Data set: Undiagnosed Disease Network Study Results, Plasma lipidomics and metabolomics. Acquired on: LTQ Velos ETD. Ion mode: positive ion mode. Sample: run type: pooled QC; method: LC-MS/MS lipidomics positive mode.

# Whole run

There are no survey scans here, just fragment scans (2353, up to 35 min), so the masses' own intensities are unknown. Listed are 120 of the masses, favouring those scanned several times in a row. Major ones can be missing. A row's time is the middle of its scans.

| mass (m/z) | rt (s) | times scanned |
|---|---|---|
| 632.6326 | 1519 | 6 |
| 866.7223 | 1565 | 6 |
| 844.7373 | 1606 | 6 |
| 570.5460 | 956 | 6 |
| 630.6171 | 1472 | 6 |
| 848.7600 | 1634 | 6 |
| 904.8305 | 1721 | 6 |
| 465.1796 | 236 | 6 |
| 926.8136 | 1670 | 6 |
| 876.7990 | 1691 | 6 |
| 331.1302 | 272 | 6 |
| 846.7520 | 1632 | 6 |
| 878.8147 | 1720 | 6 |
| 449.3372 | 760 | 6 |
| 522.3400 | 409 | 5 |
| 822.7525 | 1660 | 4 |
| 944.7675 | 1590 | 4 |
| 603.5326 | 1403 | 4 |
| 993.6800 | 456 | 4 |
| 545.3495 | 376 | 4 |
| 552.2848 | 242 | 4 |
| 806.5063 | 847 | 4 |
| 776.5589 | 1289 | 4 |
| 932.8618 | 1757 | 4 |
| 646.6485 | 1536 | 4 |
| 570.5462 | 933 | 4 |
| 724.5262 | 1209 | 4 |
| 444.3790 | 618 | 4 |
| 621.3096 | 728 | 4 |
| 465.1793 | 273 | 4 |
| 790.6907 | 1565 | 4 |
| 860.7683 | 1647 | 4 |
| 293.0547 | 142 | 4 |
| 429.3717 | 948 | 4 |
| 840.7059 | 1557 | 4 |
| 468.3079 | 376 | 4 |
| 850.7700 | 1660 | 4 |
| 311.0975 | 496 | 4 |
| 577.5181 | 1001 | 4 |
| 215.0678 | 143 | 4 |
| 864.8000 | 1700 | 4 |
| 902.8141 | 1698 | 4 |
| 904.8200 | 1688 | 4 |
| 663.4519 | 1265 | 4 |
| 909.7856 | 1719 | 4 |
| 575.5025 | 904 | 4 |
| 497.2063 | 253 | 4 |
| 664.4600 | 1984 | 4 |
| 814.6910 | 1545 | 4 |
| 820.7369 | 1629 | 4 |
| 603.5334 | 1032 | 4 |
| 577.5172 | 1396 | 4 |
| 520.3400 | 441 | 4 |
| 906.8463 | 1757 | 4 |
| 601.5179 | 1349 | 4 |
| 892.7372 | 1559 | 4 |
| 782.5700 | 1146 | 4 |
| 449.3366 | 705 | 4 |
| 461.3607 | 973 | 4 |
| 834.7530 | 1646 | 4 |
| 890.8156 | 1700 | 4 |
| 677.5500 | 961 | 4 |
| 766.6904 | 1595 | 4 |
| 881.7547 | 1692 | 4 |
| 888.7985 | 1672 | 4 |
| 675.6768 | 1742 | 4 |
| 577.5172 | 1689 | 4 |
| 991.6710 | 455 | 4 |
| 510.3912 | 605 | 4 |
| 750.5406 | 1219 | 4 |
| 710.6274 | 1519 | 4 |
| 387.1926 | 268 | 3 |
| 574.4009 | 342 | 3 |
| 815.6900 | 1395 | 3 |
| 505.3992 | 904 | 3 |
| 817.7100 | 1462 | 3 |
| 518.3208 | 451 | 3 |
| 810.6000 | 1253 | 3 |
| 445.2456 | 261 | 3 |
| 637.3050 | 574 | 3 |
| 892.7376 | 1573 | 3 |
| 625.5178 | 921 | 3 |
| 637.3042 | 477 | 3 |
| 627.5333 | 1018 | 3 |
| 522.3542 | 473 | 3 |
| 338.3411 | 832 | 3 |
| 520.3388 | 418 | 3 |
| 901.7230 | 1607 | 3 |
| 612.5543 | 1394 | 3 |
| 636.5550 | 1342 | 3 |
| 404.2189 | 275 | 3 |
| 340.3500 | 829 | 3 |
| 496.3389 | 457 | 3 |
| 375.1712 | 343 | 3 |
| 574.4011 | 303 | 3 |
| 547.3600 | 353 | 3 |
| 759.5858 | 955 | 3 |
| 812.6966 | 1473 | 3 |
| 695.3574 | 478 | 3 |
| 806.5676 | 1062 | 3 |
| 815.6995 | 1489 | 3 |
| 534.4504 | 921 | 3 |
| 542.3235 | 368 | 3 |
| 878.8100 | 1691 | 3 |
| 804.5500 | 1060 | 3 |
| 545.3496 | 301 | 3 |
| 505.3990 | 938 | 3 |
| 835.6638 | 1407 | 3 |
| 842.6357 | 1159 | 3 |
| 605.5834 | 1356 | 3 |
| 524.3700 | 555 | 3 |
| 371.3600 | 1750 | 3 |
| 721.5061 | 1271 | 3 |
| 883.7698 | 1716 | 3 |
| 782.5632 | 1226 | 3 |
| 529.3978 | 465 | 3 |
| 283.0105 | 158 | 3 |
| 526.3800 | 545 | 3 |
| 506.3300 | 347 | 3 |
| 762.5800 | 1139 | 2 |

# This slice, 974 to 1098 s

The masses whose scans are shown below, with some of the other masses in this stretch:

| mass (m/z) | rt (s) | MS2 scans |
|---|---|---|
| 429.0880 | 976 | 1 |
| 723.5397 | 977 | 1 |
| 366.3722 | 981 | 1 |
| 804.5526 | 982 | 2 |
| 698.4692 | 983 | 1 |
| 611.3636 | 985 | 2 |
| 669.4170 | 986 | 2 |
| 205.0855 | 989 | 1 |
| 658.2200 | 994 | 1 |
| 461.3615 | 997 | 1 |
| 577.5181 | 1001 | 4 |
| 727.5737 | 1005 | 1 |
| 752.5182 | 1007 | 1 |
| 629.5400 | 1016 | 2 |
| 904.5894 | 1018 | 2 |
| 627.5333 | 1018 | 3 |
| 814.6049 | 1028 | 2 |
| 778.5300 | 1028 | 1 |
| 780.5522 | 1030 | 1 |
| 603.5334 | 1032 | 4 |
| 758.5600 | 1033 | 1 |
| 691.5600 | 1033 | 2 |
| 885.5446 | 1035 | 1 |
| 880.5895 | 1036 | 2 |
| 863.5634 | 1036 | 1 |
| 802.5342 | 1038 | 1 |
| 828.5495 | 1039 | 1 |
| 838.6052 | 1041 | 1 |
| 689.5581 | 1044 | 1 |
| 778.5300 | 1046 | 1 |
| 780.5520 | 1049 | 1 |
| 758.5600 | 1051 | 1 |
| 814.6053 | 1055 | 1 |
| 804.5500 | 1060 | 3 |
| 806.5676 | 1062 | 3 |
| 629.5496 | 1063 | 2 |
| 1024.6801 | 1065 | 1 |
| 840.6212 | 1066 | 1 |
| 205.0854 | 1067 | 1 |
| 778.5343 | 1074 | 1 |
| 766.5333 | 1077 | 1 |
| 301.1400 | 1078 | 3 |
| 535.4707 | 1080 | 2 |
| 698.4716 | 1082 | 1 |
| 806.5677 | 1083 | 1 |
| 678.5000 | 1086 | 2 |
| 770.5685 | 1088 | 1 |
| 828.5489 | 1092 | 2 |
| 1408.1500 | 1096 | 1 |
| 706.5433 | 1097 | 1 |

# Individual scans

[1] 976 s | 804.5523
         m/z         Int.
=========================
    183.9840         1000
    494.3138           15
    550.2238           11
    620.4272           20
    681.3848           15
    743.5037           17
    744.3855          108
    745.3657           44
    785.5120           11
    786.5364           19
Ion formula probably C46H79NO8P+. This scan alone may not settle the call. Some main peaks are unassigned, so the spectrum may be mixed.

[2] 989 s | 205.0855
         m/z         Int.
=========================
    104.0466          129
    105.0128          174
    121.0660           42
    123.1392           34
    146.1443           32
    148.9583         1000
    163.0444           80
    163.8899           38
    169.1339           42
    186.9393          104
Ion formula probably C12H13O3+. This scan alone may not settle the call. Some main peaks are unassigned, so the spectrum may be mixed.

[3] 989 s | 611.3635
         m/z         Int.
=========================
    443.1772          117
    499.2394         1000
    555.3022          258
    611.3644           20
Ion formula probably C40H52O3P+. Estimated probability 0.66.
Peaks: 443.1772 C28H28O3P+; 499.2394 C32H36O3P+; 555.3022 C36H44O3P+; 611.3644 C40H52O3P+ (precursor)
Structure candidates for C40H51O3P [M+H]+, most likely first: CC(C)(C)c1ccc(OP(Oc2ccc(-c3ccccc3)cc2)Oc2ccc(C(C)(C)C)cc2C(C)(C)C)c(C(C)(C)C)c1 (in silico), p=10%; something else, p=90%

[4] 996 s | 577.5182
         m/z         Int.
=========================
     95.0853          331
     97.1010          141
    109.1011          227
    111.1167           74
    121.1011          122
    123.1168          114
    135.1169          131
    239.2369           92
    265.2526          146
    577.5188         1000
Composition C37H69O4+; not identified further. Estimated probability 1.00.
Peaks: 95.0853 C7H11+; 97.1010 C7H13+; 109.1011 C8H13+; 111.1167 C8H15+; 121.1011 C9H13+; 123.1168 C9H15+; 135.1169 C10H15+; 239.2369 C16H31O+; 265.2526 C18H33O+; 577.5188 C37H69O4+ (precursor)

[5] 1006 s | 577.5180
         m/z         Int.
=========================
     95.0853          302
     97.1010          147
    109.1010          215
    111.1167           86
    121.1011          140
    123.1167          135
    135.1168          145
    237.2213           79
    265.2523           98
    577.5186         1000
Composition C37H69O4+; not identified further. Estimated probability 1.00.
Peaks: 95.0853 C7H11+; 97.1010 C7H13+; 109.1010 C8H13+; 111.1167 C8H15+; 121.1011 C9H13+; 123.1167 C9H15+; 135.1168 C10H15+; 237.2213 C16H29O+; 265.2523 C18H33O+; 577.5186 C37H69O4+ (precursor)

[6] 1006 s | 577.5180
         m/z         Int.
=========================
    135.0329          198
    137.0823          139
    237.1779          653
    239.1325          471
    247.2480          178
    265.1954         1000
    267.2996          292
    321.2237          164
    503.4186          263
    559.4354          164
Ion formula probably C37H69O4+. This scan alone may not settle the call.

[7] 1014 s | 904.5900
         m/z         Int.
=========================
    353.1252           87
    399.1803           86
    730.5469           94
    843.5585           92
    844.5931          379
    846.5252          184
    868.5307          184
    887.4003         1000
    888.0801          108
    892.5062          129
Ion formula probably C47H87NO13P+. This scan alone may not settle the call. Some main peaks are unassigned, so the spectrum may be mixed.

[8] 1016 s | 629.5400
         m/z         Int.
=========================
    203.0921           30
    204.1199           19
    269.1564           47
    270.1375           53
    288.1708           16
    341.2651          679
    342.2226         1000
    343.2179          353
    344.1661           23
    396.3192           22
Ion formula probably C41H71O4+. What was isolated is the M+2 isotope of that ion.

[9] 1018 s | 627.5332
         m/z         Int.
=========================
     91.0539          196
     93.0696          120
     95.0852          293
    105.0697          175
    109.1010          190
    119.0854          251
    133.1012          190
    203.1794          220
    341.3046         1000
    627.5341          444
Ion formula probably C41H71O4+.
Peaks: 91.0539 C7H7+; 93.0696 C7H9+; 95.0852 C7H11+; 105.0697 C8H9+; 109.1010 C8H13+; 119.0854 C9H11+; 133.1012 C10H13+; 203.1794 C15H23+; 341.3046 C21H41O3+; 627.5341 C41H71O4+ (precursor)

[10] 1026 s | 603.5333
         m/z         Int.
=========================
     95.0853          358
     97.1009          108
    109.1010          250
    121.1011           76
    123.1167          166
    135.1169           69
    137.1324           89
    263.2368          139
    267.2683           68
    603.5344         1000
Likely formula C39H72O5 ([M+H-H2O]+, ion C39H71O4+). Estimated probability 0.92. Class: Glycerolipids.
Peaks: 95.0853 C7H11+; 97.1009 C7H13+; 109.1010 C8H13+; 121.1011 C9H13+; 123.1167 C9H15+; 135.1169 C10H15+; 137.1324 C10H17+; 263.2368 C18H31O+; 267.2683 C18H35O+; 603.5344 C39H71O4+ (precursor)

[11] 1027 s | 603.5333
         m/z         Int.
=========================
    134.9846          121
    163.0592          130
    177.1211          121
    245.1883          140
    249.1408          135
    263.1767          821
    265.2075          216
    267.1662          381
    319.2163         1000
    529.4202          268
Ion formula probably C39H71O4+. Some main peaks are unassigned, so the spectrum may be mixed.

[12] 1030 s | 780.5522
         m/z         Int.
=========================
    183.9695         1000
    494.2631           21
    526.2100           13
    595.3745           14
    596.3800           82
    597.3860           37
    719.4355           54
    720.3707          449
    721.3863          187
Ion formula probably C44H79NO8P+. Some main peaks are unassigned, so the spectrum may be mixed.

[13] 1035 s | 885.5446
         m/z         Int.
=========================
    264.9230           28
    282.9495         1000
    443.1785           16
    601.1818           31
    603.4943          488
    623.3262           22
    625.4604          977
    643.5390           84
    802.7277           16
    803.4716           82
Likely formula C45H83O13P ([M+Na]+, ion C45H83NaO13P+). This scan alone may not settle the call. Estimated probability 0.79.
Peaks: 282.9495 C6H4O11P+; 603.4943 C36H68NaO5+; 625.4604 C36H66O6P+; 643.5390 C36H77NaO5P+

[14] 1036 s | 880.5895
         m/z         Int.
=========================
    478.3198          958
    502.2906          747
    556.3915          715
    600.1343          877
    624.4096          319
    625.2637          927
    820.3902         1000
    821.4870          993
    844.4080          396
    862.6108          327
Comes out with scan 13, and together they fit one molecule, C45H83O13P, as [M+Na]+ there and [M+NH4]+ here. So this ion is probably C45H87NO13P+.

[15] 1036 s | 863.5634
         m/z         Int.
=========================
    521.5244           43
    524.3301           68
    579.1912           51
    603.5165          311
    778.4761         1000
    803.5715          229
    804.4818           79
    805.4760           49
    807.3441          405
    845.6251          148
Comes out with scan 13, and the two masses fit one molecule, C45H83O13P, as [M+Na]+ there and [M+H]+ here. The ion is then C45H84O13P+.

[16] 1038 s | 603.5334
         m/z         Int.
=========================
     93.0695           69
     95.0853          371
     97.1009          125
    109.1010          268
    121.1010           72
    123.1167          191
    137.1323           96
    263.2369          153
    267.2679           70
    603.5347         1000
Likely formula C39H72O5 ([M+H-H2O]+, ion C39H71O4+). Estimated probability 0.92. Class: Glycerolipids.
Peaks: 93.0695 C7H9+; 95.0853 C7H11+; 97.1009 C7H13+; 109.1010 C8H13+; 121.1010 C9H13+; 123.1167 C9H15+; 137.1323 C10H17+; 263.2369 C18H31O+; 267.2679 C18H35O+; 603.5347 C39H71O4+ (precursor)

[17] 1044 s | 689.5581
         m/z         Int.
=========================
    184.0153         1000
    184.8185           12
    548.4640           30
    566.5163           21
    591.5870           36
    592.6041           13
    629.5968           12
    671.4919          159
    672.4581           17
Ion formula probably C38H78N2O6P+. Estimated probability 0.83.
Peaks: 184.0153 C7H7NO3P+

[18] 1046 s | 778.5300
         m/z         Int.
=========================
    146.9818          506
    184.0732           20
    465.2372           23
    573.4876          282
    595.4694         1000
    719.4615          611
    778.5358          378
Ion formula probably C42H78NNaO8P+. Estimated probability 0.51.
Peaks: 146.9818 C2H5NaO4P+; 573.4876 C37H65O4+; 719.4615 C39H69NaO8P+; 778.5358 C42H78NNaO8P+ (precursor)

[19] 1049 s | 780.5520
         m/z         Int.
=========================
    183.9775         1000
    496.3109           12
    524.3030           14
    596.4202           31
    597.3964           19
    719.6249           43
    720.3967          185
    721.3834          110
Composition C44H79NO8P+; not identified further. Estimated probability 0.94.

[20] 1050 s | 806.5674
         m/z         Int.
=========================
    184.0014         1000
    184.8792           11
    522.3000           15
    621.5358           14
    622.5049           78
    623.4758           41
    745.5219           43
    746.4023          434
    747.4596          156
Ion formula probably C46H81NO8P+. Estimated probability 0.61.
Peaks: 184.0014 C3H7NO6P+

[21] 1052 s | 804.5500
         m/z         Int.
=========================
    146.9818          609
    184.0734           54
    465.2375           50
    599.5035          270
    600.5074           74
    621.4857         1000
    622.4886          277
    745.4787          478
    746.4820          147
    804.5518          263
Likely formula C44H80NO8P ([M+Na]+, ion C44H80NNaO8P+). Estimated probability 0.92.
Peaks: 146.9818 C2H5NaO4P+; 465.2375 C23H39NaO6P+; 599.5035 C39H67O4+; 745.4787 C41H71NaO8P+; 804.5518 C44H80NNaO8P+ (precursor)

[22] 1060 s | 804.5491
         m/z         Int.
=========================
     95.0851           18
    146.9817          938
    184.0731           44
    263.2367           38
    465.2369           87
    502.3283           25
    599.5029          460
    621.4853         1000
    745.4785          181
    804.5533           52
Likely formula C44H80NO8P ([M+Na]+, ion C44H80NNaO8P+). Estimated probability 0.94.
Peaks: 146.9817 C2H5NaO4P+; 465.2369 C23H39NaO6P+; 745.4785 C41H71NaO8P+; 804.5533 C44H80NNaO8P+ (precursor)

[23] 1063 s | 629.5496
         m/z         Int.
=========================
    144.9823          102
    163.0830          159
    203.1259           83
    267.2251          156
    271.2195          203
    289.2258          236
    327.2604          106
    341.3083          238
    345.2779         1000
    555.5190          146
Ion formula probably C41H73O4+.

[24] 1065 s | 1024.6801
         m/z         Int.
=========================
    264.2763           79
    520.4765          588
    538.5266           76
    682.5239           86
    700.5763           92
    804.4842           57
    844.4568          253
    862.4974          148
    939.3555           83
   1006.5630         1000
Ion formula probably C52H98NO18+. This scan alone may not settle the call. Some main peaks are unassigned, so the spectrum may be mixed.

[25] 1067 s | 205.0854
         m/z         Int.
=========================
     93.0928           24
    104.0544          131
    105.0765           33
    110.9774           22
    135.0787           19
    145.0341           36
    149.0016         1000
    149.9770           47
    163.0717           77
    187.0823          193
Ion formula probably C12H13O3+. This scan alone may not settle the call. Some main peaks are unassigned, so the spectrum may be mixed.

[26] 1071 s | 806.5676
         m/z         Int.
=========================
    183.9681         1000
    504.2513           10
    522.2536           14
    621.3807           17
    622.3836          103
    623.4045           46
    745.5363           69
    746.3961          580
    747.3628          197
Ion formula probably C46H81NO8P+. This scan alone may not settle the call. Some main peaks are unassigned, so the spectrum may be mixed.

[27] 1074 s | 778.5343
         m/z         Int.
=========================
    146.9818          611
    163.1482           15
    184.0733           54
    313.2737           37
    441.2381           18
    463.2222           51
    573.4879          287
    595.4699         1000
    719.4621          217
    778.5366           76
Ion formula probably C42H78NNaO8P+. Estimated probability 0.51.
Peaks: 146.9818 C2H5NaO4P+; 463.2222 C23H37NaO6P+; 573.4879 C37H65O4+; 719.4621 C39H69NaO8P+; 778.5366 C42H78NNaO8P+ (precursor)

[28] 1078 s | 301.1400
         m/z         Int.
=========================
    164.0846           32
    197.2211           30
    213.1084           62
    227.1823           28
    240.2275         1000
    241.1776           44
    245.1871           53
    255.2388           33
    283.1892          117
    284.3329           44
Composition C16H22NaO4+; not identified further. This ion alone may not settle the call.

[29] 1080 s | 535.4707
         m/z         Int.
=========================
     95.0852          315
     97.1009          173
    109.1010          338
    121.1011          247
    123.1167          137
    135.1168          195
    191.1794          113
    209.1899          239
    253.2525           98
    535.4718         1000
Composition C34H63O4+; not identified further. Estimated probability 0.95.
Peaks: 95.0852 C7H11+; 97.1009 C7H13+; 109.1010 C8H13+; 121.1011 C9H13+; 123.1167 C9H15+; 135.1168 C10H15+; 191.1794 C14H23+; 209.1899 C14H25O+; 253.2525 C17H33O+; 535.4718 C34H63O4+ (precursor)

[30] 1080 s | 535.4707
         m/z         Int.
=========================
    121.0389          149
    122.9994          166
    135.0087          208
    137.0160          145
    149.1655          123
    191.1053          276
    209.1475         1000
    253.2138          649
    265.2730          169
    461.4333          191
Composition C34H63O4+; not identified further. This scan alone may not settle the call.

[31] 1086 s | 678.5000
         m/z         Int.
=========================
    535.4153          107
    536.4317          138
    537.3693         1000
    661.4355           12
Reads as inorganic or metal-containing ion. This scan alone may not settle the call. Estimated probability 0.78.

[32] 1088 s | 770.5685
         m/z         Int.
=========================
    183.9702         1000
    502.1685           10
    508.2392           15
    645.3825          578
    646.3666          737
Ion formula probably C43H81NO8P+. Some main peaks are unassigned, so the spectrum may be mixed.

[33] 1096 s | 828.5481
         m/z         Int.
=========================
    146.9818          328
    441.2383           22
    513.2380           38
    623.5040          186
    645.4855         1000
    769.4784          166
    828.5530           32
Likely formula C46H80NO8P ([M+Na]+, ion C46H80NNaO8P+). Estimated probability 0.98.
Peaks: 146.9818 C2H5NaO4P+; 623.5040 C41H67O4+; 769.4784 C43H71NaO8P+; 828.5530 C46H80NNaO8P+ (precursor)

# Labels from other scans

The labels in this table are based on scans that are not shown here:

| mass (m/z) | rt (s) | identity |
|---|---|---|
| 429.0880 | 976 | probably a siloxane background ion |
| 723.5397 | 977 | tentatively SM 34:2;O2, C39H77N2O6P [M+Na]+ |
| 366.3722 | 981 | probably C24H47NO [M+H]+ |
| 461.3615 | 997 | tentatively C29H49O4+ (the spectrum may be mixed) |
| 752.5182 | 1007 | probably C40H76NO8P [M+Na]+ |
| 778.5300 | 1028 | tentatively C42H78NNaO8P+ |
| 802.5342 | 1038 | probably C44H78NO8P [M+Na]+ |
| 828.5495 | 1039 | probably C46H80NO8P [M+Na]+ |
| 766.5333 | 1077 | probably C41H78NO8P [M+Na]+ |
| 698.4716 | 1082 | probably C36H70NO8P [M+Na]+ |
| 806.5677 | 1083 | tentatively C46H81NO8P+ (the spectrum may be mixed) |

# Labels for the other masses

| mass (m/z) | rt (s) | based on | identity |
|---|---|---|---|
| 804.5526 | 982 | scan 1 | tentatively C46H79NO8P+ (the spectrum may be mixed) |
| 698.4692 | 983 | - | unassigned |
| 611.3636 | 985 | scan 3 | tentatively C40H52O3P+ |
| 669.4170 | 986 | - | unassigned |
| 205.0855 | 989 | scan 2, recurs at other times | tentatively C12H13O3+ (the spectrum may be mixed) (perhaps background, or a peak's tail) |
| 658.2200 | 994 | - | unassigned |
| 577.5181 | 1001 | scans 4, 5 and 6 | C37H69O4+ |
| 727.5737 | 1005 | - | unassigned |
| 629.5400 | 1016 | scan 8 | perhaps an isotope peak of C41H71O4+ |
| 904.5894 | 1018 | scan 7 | tentatively C47H87NO13P+ (the spectrum may be mixed) |
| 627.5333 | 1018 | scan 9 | tentatively C41H71O4+ |
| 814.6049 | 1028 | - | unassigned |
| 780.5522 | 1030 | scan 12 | tentatively C44H79NO8P+ (the spectrum may be mixed) |
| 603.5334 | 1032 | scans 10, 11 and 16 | probably C39H72O5 [M+H-H2O]+ |
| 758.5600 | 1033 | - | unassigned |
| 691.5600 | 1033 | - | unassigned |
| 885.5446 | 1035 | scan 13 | probably C45H83O13P [M+Na]+ |
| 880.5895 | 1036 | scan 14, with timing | probably [M+NH4]+ of the molecule that gives 885.5446 (C45H83O13P) |
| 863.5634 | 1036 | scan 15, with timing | probably [M+H]+ of the molecule that gives 885.5446 (C45H83O13P) |
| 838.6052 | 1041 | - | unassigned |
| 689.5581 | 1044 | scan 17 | tentatively C38H78N2O6P+ |
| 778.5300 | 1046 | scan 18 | tentatively C42H78NNaO8P+ |
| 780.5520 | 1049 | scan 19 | C44H79NO8P+ |
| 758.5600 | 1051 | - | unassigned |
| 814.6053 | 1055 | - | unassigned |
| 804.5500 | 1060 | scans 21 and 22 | probably C44H80NO8P [M+Na]+ |
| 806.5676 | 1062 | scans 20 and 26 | tentatively C46H81NO8P+ |
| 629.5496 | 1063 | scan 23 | tentatively C41H73O4+ |
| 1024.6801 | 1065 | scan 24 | tentatively C52H98NO18+ (the spectrum may be mixed) |
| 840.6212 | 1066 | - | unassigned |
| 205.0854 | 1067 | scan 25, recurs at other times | tentatively C12H13O3+ (the spectrum may be mixed) (perhaps background, or a peak's tail) |
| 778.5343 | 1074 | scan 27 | tentatively C42H78NNaO8P+ |
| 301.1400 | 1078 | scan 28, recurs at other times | probably C16H22NaO4+ (perhaps background, or a peak's tail) |
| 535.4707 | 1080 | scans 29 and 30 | C34H63O4+ |
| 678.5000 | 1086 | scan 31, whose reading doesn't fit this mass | unassigned |
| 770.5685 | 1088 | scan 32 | tentatively C43H81NO8P+ (the spectrum may be mixed) |
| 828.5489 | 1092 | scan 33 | probably C46H80NO8P [M+Na]+ |
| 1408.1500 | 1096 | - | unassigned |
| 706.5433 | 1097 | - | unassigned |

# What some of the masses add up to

- At 1035 s, 3 masses probably come from one molecule, C45H83O13P: 885.5446 [M+Na]+, 863.5634 [M+H]+ and 880.5895 [M+NH4]+.